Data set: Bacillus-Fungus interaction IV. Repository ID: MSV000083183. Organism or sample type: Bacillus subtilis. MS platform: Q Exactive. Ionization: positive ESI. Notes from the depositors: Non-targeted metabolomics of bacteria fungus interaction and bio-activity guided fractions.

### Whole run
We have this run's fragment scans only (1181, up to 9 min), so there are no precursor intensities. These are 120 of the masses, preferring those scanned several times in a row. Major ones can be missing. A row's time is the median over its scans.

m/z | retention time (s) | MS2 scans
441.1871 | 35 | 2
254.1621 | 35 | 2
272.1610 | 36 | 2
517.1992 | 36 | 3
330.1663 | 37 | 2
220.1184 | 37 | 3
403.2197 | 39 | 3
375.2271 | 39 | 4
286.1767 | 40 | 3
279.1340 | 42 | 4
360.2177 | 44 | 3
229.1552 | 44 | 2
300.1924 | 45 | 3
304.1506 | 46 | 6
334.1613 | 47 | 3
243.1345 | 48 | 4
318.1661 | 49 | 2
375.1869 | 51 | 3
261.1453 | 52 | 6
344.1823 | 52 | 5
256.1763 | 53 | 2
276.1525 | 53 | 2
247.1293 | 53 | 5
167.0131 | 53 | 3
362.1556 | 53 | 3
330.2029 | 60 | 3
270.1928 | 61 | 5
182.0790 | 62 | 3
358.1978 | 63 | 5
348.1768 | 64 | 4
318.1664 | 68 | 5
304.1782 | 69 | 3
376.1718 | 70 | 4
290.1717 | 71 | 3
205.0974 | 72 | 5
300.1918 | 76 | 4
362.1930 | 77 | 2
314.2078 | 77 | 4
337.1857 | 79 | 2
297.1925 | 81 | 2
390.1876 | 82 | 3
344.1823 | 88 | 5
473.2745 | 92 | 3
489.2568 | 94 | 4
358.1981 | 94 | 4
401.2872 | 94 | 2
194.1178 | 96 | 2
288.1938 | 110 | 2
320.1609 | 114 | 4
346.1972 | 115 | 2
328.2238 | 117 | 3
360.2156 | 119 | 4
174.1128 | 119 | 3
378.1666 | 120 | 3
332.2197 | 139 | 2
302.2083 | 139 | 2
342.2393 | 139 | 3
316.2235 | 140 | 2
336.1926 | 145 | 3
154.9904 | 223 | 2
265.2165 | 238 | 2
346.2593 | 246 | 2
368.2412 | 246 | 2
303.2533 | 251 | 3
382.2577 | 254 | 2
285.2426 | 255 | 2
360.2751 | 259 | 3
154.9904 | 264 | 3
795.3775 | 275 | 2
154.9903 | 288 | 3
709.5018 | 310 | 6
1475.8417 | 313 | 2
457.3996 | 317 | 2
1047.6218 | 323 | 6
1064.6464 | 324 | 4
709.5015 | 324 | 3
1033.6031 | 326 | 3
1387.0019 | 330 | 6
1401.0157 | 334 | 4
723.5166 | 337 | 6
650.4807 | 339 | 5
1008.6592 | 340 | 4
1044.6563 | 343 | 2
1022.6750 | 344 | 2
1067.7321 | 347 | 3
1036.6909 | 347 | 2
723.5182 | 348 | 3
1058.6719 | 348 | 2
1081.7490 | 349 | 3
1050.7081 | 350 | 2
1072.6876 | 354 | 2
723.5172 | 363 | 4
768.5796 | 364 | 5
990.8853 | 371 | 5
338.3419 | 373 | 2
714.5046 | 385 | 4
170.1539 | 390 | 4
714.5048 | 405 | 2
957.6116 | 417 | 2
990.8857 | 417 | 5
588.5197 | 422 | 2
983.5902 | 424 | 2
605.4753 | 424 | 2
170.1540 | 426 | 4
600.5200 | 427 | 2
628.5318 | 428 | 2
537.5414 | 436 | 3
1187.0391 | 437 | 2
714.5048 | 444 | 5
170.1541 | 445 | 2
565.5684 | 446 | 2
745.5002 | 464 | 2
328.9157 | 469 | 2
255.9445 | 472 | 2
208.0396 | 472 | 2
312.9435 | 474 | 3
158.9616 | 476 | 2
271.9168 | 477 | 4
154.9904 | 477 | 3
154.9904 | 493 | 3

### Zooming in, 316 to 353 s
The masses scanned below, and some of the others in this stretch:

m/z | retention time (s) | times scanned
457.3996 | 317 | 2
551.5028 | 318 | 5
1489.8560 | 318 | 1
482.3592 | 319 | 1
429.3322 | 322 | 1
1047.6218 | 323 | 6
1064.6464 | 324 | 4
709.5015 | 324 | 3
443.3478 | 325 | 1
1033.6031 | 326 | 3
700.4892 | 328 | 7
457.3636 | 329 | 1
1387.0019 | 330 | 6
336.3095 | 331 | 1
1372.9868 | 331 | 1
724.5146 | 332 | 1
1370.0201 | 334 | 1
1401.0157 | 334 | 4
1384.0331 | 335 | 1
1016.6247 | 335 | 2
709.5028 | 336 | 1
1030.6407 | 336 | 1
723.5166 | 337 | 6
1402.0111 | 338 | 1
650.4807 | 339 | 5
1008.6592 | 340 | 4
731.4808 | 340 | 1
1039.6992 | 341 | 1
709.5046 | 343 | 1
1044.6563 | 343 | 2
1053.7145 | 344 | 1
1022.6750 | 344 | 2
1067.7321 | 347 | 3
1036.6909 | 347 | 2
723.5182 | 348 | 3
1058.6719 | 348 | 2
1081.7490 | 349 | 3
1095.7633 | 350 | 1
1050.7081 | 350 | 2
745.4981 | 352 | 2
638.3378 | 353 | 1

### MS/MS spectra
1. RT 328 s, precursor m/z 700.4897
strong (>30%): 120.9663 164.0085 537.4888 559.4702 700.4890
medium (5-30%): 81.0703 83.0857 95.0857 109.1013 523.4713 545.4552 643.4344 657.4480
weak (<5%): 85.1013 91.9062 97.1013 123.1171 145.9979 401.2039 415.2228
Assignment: Ion C36H72NNaO8P+, likely [M+Na]+ of C36H72NO8P; structure open. Class: Glycerophospholipids.
Peak formulas, by exact mass: m/z 81.0703 C6H9+; m/z 83.0857 C6H11+; m/z 85.1013 C6H13+; m/z 95.0857 C7H11+; m/z 109.1013 C8H13+; m/z 164.0085 C2H8NNaO4P+; m/z 537.4888 C34H65O4+; m/z 559.4702 C34H64NaO4+; m/z 657.4480 C34H67NaO8P+ loss of C2H5N; m/z 700.4890 C36H72NNaO8P+ precursor

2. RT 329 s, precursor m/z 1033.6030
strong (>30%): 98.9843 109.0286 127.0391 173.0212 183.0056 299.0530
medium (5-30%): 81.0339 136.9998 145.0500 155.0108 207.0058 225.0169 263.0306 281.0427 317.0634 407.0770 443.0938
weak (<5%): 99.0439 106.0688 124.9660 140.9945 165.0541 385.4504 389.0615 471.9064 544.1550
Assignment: Low-mass fragments fit 127.0391 C6H7O3+, 109.0286 C6H5O2+, 81.0339 C5H5O+.

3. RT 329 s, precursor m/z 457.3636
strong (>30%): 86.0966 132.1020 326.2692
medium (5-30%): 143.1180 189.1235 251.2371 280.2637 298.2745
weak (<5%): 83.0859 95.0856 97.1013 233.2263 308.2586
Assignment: Ion C25H49N2O5+, likely [M+H]+ of C25H48N2O5; structure open.
Peak formulas, by exact mass: m/z 86.0966 C5H12N+; m/z 97.1013 C7H13+; m/z 132.1020 C6H14NO2+; m/z 143.1180 C7H15N2O+; m/z 189.1235 C8H17N2O3+; m/z 251.2371 C17H31O+; m/z 280.2637 C18H34NO+; m/z 298.2745 C18H36NO2+; m/z 326.2692 C19H36NO3+

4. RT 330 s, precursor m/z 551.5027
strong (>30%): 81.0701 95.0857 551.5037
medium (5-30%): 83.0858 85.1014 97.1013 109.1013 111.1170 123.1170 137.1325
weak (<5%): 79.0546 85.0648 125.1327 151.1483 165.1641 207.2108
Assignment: Tentative composition C35H67O4+.
Peak formulas, by exact mass: m/z 81.0701 C6H9+; m/z 83.0858 C6H11+; m/z 85.1014 C6H13+; m/z 95.0857 C7H11+; m/z 97.1013 C7H13+; m/z 109.1013 C8H13+; m/z 111.1170 C8H15+; m/z 123.1170 C9H15+; m/z 125.1327 C9H17+; m/z 137.1325 C10H17+; m/z 151.1483 C11H19+; m/z 165.1641 C12H21+; m/z 551.5037 C35H67O4+ precursor

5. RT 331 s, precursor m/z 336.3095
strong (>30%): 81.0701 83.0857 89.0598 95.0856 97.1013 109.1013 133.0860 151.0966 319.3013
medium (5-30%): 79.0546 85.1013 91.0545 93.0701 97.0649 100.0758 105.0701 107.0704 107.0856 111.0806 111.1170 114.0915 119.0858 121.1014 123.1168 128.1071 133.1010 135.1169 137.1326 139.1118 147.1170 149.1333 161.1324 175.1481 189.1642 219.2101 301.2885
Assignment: [M+NH4]+ of C18H38O4; probably Triethylene Glycol Monododecyl Ether, CCCCCCCCCCCCOCCOCCOCCO or a near isomer.
Peak formulas, by exact mass: m/z 79.0546 C6H7+; m/z 81.0701 C6H9+; m/z 83.0857 C6H11+; m/z 85.1013 C6H13+; m/z 91.0545 C7H7+; m/z 93.0701 C7H9+; m/z 95.0856 C7H11+; m/z 97.0649 C6H9O+; m/z 97.1013 C7H13+; m/z 105.0701 C8H9+; m/z 107.0704 C4H11O3+; m/z 107.0856 C8H11+; m/z 109.1013 C8H13+; m/z 111.0806 C7H11O+; m/z 111.1170 C8H15+; m/z 119.0858 C9H11+; m/z 121.1014 C9H13+; m/z 123.1168 C9H15+; m/z 133.1010 C10H13+; m/z 135.1169 C10H15+; m/z 137.1326 C10H17+; m/z 139.1118 C9H15O+; m/z 147.1170 C11H15+; m/z 149.1333 C11H17+; m/z 151.0966 C6H15O4+; m/z 161.1324 C12H17+; m/z 175.1481 C13H19+; m/z 219.2101 C16H27+

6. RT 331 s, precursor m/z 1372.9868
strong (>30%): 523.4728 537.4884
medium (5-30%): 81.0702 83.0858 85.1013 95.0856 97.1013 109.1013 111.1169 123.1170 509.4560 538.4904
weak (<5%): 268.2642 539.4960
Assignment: Low-mass fragments fit 123.1170 C9H15+, 111.1169 C8H15+, 109.1013 C8H13+, 97.1013 C7H13+, 95.0856 C7H11+, 85.1013 C6H13+, 83.0858 C6H11+, 81.0702 C6H9+.

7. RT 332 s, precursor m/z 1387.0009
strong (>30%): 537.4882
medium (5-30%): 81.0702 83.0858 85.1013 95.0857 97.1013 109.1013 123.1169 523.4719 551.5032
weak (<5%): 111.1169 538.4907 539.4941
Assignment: Low-mass fragments fit 123.1169 C9H15+, 109.1013 C8H13+, 97.1013 C7H13+, 95.0857 C7H11+, 85.1013 C6H13+, 83.0858 C6H11+, 81.0702 C6H9+.

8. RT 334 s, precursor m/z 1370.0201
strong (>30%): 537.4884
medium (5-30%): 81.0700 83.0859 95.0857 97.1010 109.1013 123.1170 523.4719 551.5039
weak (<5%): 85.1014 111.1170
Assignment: Tentative composition C70H145O24+. This ion alone may not settle the call. Much of the strong signal is not assigned to this ion.

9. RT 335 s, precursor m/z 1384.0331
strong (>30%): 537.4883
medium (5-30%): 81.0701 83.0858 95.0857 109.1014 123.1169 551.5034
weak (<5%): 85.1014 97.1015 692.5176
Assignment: The ion is C74H149N2O16P2+. This ion alone may not settle the call. Much of the strong signal is not assigned to this ion.

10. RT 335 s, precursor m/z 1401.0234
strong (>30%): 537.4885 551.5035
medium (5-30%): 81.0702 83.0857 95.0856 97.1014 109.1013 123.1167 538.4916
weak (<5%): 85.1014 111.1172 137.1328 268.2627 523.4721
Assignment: Low-mass fragments fit 123.1167 C9H15+, 109.1013 C8H13+, 97.1014 C7H13+, 95.0856 C7H11+, 83.0857 C6H11+, 81.0702 C6H9+.

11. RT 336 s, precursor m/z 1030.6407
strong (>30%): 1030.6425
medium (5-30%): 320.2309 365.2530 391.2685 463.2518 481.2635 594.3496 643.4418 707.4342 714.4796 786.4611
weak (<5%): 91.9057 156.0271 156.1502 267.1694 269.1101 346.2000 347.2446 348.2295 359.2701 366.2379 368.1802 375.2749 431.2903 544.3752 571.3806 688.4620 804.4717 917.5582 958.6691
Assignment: Ion C51H89N7NaO13+, likely [M+Na]+ of C51H89N7O13; structure open.
Possible structures for C51H89N7O13 [M+Na]+ (probability): Surfactin A, CC(C)CCCCCCCC1CC(=O)NC(CCC(=O)O)C(=O)NC(CC(C)C)C(=O)NC(CC(C)C)C(=O)NC(C(C)C)C(=O)NC(CC(=O)O)C(=O)NC(CC(C)C)C(=O)NC(CC(C)C)C(=O)O1 (17%); CCC(C)C1NC(=O)C(CC(C)C)NC(=O)C(CC(=O)O)NC(=O)C(C(C)C)NC(=O)C(CC(C)C)NC(=O)C(CC(C)C)NC(=O)C(CCC(=O)O)NC(=O)CC(CCCCCCCC(C)C)OC1=O (8%); CCC(C)CCCCCCC1CC(=O)NC(CCC(=O)O)C(=O)NC(CC(C)C)C(=O)NC(CC(C)C)C(=O)NC(C(C)C)C(=O)NC(CC(=O)O)C(=O)NC(CC(C)C)C(=O)NC(CC(C)C)C(=O)O1 (8%); CCC(C)CCCCCCC1CC(=O)NC(CCC(=O)O)C(=O)NC(CC(C)C)C(=O)NC(CC(C)C)C(=O)NC(C(C)C)C(=O)NC(CC(=O)O)C(=O)NC(CC(C)C)C(=O)NC(C(C)CC)C(=O)O1 (6%); Gageostatin C, CCC(C)CC(C)CCCC=CC(=O)NC(CCC(=O)O)C(=O)NC(CC(C)C)C(=O)NC(CC(C)C)C(=O)NC(C(=O)NC(CC(=O)O)C(=O)NC(CC(C)C)C(=O)NC(CC(C)C)C(=O)O)C(C)C (3%); none of these (58%)

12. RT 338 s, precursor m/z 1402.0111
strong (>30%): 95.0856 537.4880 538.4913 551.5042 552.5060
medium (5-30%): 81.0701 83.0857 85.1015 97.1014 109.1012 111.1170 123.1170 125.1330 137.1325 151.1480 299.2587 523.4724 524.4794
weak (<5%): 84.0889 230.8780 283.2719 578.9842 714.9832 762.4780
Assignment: Low-mass fragments fit 151.1480 C11H19+, 137.1325 C10H17+, 125.1330 C9H17+, 123.1170 C9H15+, 111.1170 C8H15+, 109.1012 C8H13+, 97.1014 C7H13+, 95.0856 C7H11+, 85.1015 C6H13+, 83.0857 C6H11+, 81.0701 C6H9+.

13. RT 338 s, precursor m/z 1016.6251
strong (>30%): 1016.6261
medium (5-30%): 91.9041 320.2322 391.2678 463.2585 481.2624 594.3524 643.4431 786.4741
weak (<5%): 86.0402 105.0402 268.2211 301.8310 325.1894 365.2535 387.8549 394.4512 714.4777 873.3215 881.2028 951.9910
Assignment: Ion C50H87N7NaO13+, likely [M+Na]+ of C50H87N7O13; structure open.
Peak formulas, by exact mass: m/z 268.2211 C10H27N7Na+; m/z 325.1894 C18H26N2NaO2+; m/z 1016.6261 C50H87N7NaO13+ precursor
Possible structures for C50H87N7O13 [M+Na]+ (probability): Lipopeptide NO, CC(C)CCCCCCC1CC(=O)NC(CCC(=O)O)C(=O)NC(CC(C)C)C(=O)NC(CC(C)C)C(=O)NC(C(C)C)C(=O)NC(CC(=O)O)C(=O)NC(CC(C)C)C(=O)NC(CC(C)C)C(=O)O1 (16%); CCCCCCCCCC1CC(=O)NC(CCC(=O)O)C(=O)NC(CC(C)C)C(=O)NC(CC(C)C)C(=O)NC(C(C)C)C(=O)NC(CC(=O)O)C(=O)NC(CC(C)C)C(=O)NC(CC(C)C)C(=O)O1 (10%); CC(C)CCCCCCCC1CC(=O)NC(CCC(=O)O)C(=O)NC(CC(C)C)C(=O)NC(CC(C)C)C(=O)NC(C(C)C)C(=O)NC(CC(=O)O)C(=O)NC(CC(C)C)C(=O)NC(C(C)C)C(=O)O1 (5%); none of these (69%)

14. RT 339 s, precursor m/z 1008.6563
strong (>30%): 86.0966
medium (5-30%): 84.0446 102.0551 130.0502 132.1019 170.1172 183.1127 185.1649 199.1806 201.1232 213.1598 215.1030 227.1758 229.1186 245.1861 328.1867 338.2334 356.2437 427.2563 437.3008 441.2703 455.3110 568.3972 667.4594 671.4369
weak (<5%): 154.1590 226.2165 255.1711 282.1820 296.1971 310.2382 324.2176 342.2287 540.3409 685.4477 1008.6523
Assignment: Comes out with scan 11, and together they fit one molecule, C51H89N7O13, as [M+Na]+ there and [M+H]+ here. The ion is then C51H90N7O13+.
Peak formulas, by exact mass: m/z 84.0446 C4H6NO+; m/z 86.0966 C5H12N+; m/z 102.0551 C4H8NO2+; m/z 130.0502 C5H8NO3+; m/z 132.1019 C6H14NO2+; m/z 154.1590 C10H20N+; m/z 170.1172 C9H16NO2+; m/z 183.1127 C9H15N2O2+; m/z 185.1649 C10H21N2O+; m/z 199.1806 C11H23N2O+; m/z 201.1232 C9H17N2O3+; m/z 213.1598 C11H21N2O2+; m/z 215.1030 C9H15N2O4+; m/z 226.2165 C14H28NO+; m/z 227.1758 C12H23N2O2+; m/z 229.1186 C10H17N2O4+; m/z 245.1861 C12H25N2O3+; m/z 255.1711 C13H23N2O3+; m/z 282.1820 C14H24N3O3+; m/z 296.1971 C15H26N3O3+; m/z 310.2382 C18H32NO3+; m/z 328.1867 C15H26N3O5+; m/z 427.2563 C20H35N4O6+; m/z 455.3110 C24H43N2O6+; m/z 1008.6523 C51H90N7O13+ precursor
Possible structures for C51H89N7O13 [M+H]+ (probability): CC(C)CCCCCCCCC1CC(=O)NC(CCC(=O)O)C(=O)NC(CC(C)C)C(=O)NC(CC(C)C)C(=O)NC(C(C)C)C(=O)NC(CC(=O)O)C(=O)NC(CC(C)C)C(=O)NC(C(C)C)C(=O)O1 (27%); CCCCCCCCCCCC1CC(=O)NC(CCC(=O)O)C(=O)NC(CC(C)C)C(=O)NC(CC(C)C)C(=O)NC(C(C)C)C(=O)NC(CC(=O)O)C(=O)NC(CC(C)C)C(=O)NC(C(C)C)C(=O)O1 (in silico) (5%); CCC(C)CCCCCCCC1CC(=O)NC(CCC(=O)O)C(=O)NC(CC(C)C)C(=O)NC(CC(C)C)C(=O)NC(C(C)C)C(=O)NC(CC(=O)O)C(=O)NC(CC(C)C)C(=O)NC(C(C)C)C(=O)O1 (4%); none of these (64%)

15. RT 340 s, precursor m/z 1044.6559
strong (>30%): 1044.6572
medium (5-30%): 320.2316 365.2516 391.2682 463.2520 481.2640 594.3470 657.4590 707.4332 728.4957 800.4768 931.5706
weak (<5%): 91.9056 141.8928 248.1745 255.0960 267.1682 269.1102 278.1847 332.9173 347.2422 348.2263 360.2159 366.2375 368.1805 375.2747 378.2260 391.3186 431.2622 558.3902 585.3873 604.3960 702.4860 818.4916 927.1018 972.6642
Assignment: C52H91N7O13, seen as [M+Na]+. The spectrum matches Surfactin B, CC(C)CCCCCCCCC1CC(=O)NC(CCC(=O)O)C(=O)NC(CC(C)C)C(=O)NC(CC(C)C)C(=O)NC(C(C)C)C(=O)NC(CC(=O)O)C(=O)NC(CC(C)C)C(=O)NC(CC(C)C)C(=O)O1 (MSI level 2). Chain, branch and double-bond positions are not determined.
Peak formulas, by exact mass: m/z 267.1682 C12H24N2NaO3+; m/z 320.2316 C16H31N3NaO2+; m/z 348.2263 C17H31N3NaO3+; m/z 931.5706 C46H80N6NaO12+; m/z 1044.6572 C52H91N7NaO13+ precursor

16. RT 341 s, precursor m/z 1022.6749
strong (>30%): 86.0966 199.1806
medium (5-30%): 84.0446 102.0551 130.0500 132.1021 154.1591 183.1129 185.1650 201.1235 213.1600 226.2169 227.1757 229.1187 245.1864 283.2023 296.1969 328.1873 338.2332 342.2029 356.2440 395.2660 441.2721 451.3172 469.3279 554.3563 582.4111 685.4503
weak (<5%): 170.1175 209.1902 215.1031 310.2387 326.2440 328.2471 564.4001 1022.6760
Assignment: Elutes with scan 15, and the two masses fit one molecule, C52H91N7O13, as [M+Na]+ there and [M+H]+ here. So this ion is probably C52H92N7O13+.
Peak formulas, by exact mass: m/z 84.0446 C4H6NO+; m/z 86.0966 C5H12N+; m/z 102.0551 C4H8NO2+; m/z 130.0500 C5H8NO3+; m/z 132.1021 C6H14NO2+; m/z 154.1591 C10H20N+; m/z 170.1175 C9H16NO2+; m/z 183.1129 C9H15N2O2+; m/z 185.1650 C10H21N2O+; m/z 199.1806 C11H23N2O+; m/z 201.1235 C9H17N2O3+; m/z 209.1902 C14H25O+; m/z 213.1600 C11H21N2O2+; m/z 215.1031 C9H15N2O4+; m/z 226.2169 C14H28NO+; m/z 227.1757 C12H23N2O2+; m/z 229.1187 C10H17N2O4+; m/z 245.1864 C12H25N2O3+; m/z 283.2023 C15H27N2O3+; m/z 296.1969 C15H26N3O3+; m/z 310.2387 C18H32NO3+; m/z 326.2440 C17H32N3O3+; m/z 441.2721 C21H37N4O6+; m/z 1022.6760 C52H92N7O13+ precursor

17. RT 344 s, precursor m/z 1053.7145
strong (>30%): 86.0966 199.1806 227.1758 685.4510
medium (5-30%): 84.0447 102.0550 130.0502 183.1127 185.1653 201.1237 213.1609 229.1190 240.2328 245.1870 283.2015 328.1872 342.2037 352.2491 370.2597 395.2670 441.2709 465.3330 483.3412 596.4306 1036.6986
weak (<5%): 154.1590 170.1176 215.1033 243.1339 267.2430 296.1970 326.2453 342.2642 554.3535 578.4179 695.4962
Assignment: Tentatively CCCCCCCCCCCCC1CC(=O)NC(CCC(=O)O)C(=O)NC(CC(C)C)C(=O)NC(CC(C)C)C(=O)NC(C(C)C)C(=O)NC(CC(=O)O)C(=O)NC(CC(C)C)C(=O)NC(CC(C)C)C(=O)O1 or a related isomer (C53H93N7O13, [M+NH4]+).
Peak formulas, by exact mass: m/z 84.0447 C4H6NO+; m/z 86.0966 C5H12N+; m/z 102.0550 C4H8NO2+; m/z 130.0502 C5H8NO3+; m/z 154.1590 C10H20N+; m/z 183.1127 C9H15N2O2+; m/z 185.1653 C10H21N2O+; m/z 199.1806 C11H23N2O+; m/z 201.1237 C9H17N2O3+; m/z 213.1609 C11H21N2O2+; m/z 227.1758 C12H23N2O2+; m/z 240.2328 C15H30NO+; m/z 243.1339 C11H19N2O4+; m/z 245.1870 C12H25N2O3+; m/z 283.2015 C15H27N2O3+; m/z 296.1970 C15H26N3O3+
Possible structures for C53H93N7O13 [M+NH4]+ (probability): CCCCCCCCCCCCC1CC(=O)NC(CCC(=O)O)C(=O)NC(CC(C)C)C(=O)NC(CC(C)C)C(=O)NC(C(C)C)C(=O)NC(CC(=O)O)C(=O)NC(CC(C)C)C(=O)NC(CC(C)C)C(=O)O1 (6%); Surfactin C, CC(C)CCCCCCCCCC1CC(O)=NC(CCC(=O)O)C(O)=NC(CC(C)C)C(O)=NC(CC(C)C)C(O)=NC(C(C)C)C(O)=NC(CC(=O)O)C(O)=NC(CC(C)C)C(O)=NC(CC(C)C)C(=O)O1 (6%); none of these (88%)

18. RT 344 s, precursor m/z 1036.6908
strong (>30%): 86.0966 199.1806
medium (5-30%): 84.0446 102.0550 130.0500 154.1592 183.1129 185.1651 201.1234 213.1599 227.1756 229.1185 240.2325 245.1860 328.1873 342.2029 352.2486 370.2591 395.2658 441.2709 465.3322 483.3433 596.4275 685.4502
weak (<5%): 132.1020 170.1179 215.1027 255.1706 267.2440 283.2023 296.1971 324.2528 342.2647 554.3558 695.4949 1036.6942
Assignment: Appears at about the same time as scan 17, and together they fit one molecule, C53H93N7O13, as [M+NH4]+ there and [M+H]+ here. That would make the ion C53H94N7O13+.
Peak formulas, by exact mass: m/z 84.0446 C4H6NO+; m/z 86.0966 C5H12N+; m/z 102.0550 C4H8NO2+; m/z 130.0500 C5H8NO3+; m/z 132.1020 C6H14NO2+; m/z 154.1592 C10H20N+; m/z 170.1179 C9H16NO2+; m/z 183.1129 C9H15N2O2+; m/z 185.1651 C10H21N2O+; m/z 199.1806 C11H23N2O+; m/z 201.1234 C9H17N2O3+; m/z 213.1599 C11H21N2O2+; m/z 215.1027 C9H15N2O4+; m/z 227.1756 C12H23N2O2+; m/z 229.1185 C10H17N2O4+; m/z 240.2325 C15H30NO+; m/z 245.1860 C12H25N2O3+; m/z 283.2023 C15H27N2O3+; m/z 296.1971 C15H26N3O3+; m/z 324.2528 C19H34NO3+; m/z 1036.6942 C53H94N7O13+ precursor

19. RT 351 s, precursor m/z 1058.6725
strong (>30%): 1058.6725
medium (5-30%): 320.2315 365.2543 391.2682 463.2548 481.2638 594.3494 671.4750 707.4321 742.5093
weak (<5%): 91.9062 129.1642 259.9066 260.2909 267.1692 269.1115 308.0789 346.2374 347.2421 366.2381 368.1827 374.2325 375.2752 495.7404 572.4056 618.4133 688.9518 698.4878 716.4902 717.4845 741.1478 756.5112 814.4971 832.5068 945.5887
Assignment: Comes out with scan 17, and the two masses fit one molecule, C53H93N7O13, as [M+NH4]+ there and [M+Na]+ here. The ion is then C53H93N7NaO13+.
Peak formulas, by exact mass: m/z 320.2315 C16H31N3NaO2+; m/z 346.2374 C21H32NO3+; m/z 1058.6725 C53H93N7NaO13+ precursor

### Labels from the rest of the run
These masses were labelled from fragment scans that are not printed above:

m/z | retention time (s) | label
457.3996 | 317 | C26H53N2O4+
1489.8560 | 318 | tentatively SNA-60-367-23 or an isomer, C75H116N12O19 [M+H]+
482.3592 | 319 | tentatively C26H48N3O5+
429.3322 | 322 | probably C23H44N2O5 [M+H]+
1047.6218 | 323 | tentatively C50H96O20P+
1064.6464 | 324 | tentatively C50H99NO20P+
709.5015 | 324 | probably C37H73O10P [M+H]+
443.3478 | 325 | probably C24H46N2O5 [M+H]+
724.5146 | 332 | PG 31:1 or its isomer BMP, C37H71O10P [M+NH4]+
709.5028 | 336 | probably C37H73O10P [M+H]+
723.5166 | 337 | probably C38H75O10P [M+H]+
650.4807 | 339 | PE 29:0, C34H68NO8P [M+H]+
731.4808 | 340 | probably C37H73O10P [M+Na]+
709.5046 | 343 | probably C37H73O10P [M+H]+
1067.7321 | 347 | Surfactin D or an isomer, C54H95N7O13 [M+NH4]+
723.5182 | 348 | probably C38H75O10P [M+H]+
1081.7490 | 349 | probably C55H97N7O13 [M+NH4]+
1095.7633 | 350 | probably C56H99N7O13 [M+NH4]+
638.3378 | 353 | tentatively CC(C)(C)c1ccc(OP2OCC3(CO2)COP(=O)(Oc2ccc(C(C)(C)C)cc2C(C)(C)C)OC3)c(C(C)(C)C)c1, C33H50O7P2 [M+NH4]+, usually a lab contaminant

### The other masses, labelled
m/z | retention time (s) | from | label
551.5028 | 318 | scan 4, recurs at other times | tentatively C35H67O4+ (perhaps background, or a peak's tail)
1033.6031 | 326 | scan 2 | unknown
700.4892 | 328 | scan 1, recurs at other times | probably C36H72NO8P [M+Na]+ (perhaps background, or a peak's tail)
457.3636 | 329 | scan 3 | probably C25H48N2O5 [M+H]+
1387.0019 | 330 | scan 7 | unknown
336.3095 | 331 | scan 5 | likely Triethylene Glycol Monododecyl Ether or an isomer, C18H38O4 [M+NH4]+, usually a lab contaminant
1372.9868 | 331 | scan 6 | unknown
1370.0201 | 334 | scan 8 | tentatively C70H145O24+ (the spectrum may be mixed)
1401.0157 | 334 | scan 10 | unknown
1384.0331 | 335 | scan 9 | probably C74H149N2O16P2+ (the spectrum may be mixed)
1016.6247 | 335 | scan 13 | probably C50H87N7O13 [M+Na]+
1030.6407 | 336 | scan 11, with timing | probably [M+Na]+ of the molecule that gives 1008.6592 (C51H89N7O13)
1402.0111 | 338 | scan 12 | unknown
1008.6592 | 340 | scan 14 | probably C51H89N7O13 [M+H]+
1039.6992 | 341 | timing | probably [M+NH4]+ of the molecule that gives 1044.6563 (putatively Surfactin B or an isomer)
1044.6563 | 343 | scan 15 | putatively Surfactin B or an isomer, C52H91N7O13 [M+Na]+
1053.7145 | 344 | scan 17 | tentatively CCCCCCCCCCCCC1CC(=O)NC(CCC(=O)O)C(=O)NC(CC(C)C)C(=O)NC(CC(C)C)C(=O)NC(C(C)C)C(=O)NC(CC(=O)O)C(=O)NC(CC(C)C)C(=O)NC(CC(C)C)C(=O)O1 or an isomer, C53H93N7O13 [M+NH4]+
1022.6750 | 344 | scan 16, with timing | probably [M+H]+ of the molecule that gives 1044.6563 (putatively Surfactin B or an isomer)
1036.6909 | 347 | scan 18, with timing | probably [M+H]+ of the molecule that gives 1053.7145 (C53H93N7O13)
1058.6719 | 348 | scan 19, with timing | probably [M+Na]+ of the molecule that gives 1053.7145 (C53H93N7O13)
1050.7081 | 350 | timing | probably [M+H]+ of the molecule that gives 1067.7321 (Surfactin D or an isomer)
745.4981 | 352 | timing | probably [M+Na]+ of the molecule that gives 723.5182 (C38H75O10P)

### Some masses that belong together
- At 340 s, 2 masses probably come from one molecule, C51H89N7O13: 1008.6592 [M+H]+ and 1030.6407 [M+Na]+.
- At 343 s, 3 masses probably come from one molecule, putatively Surfactin B or an isomer (C52H91N7O13): 1044.6563 [M+Na]+, 1022.6750 [M+H]+ and 1039.6992 [M+NH4]+.
- At 344 s, 3 masses probably come from one molecule, tentatively CCCCCCCCCCCCC1CC(=O)NC(CCC(=O)O)C(=O)NC(CC(C)C)C(=O)NC(CC(C)C)C(=O)NC(C(C)C)C(=O)NC(CC(=O)O)C(=O)NC(CC(C)C)C(=O)NC(CC(C)C)C(=O)O1 or an isomer (C53H93N7O13): 1053.7145 [M+NH4]+, 1036.6909 [M+H]+ and 1058.6719 [M+Na]+.
- At 347 s, 2 masses probably come from one molecule, Surfactin D or an isomer (C54H95N7O13): 1067.7321 [M+NH4]+ and 1050.7081 [M+H]+.
- At 348 s, 2 masses probably come from one molecule, C38H75O10P: 723.5182 [M+H]+ and 745.4981 [M+Na]+.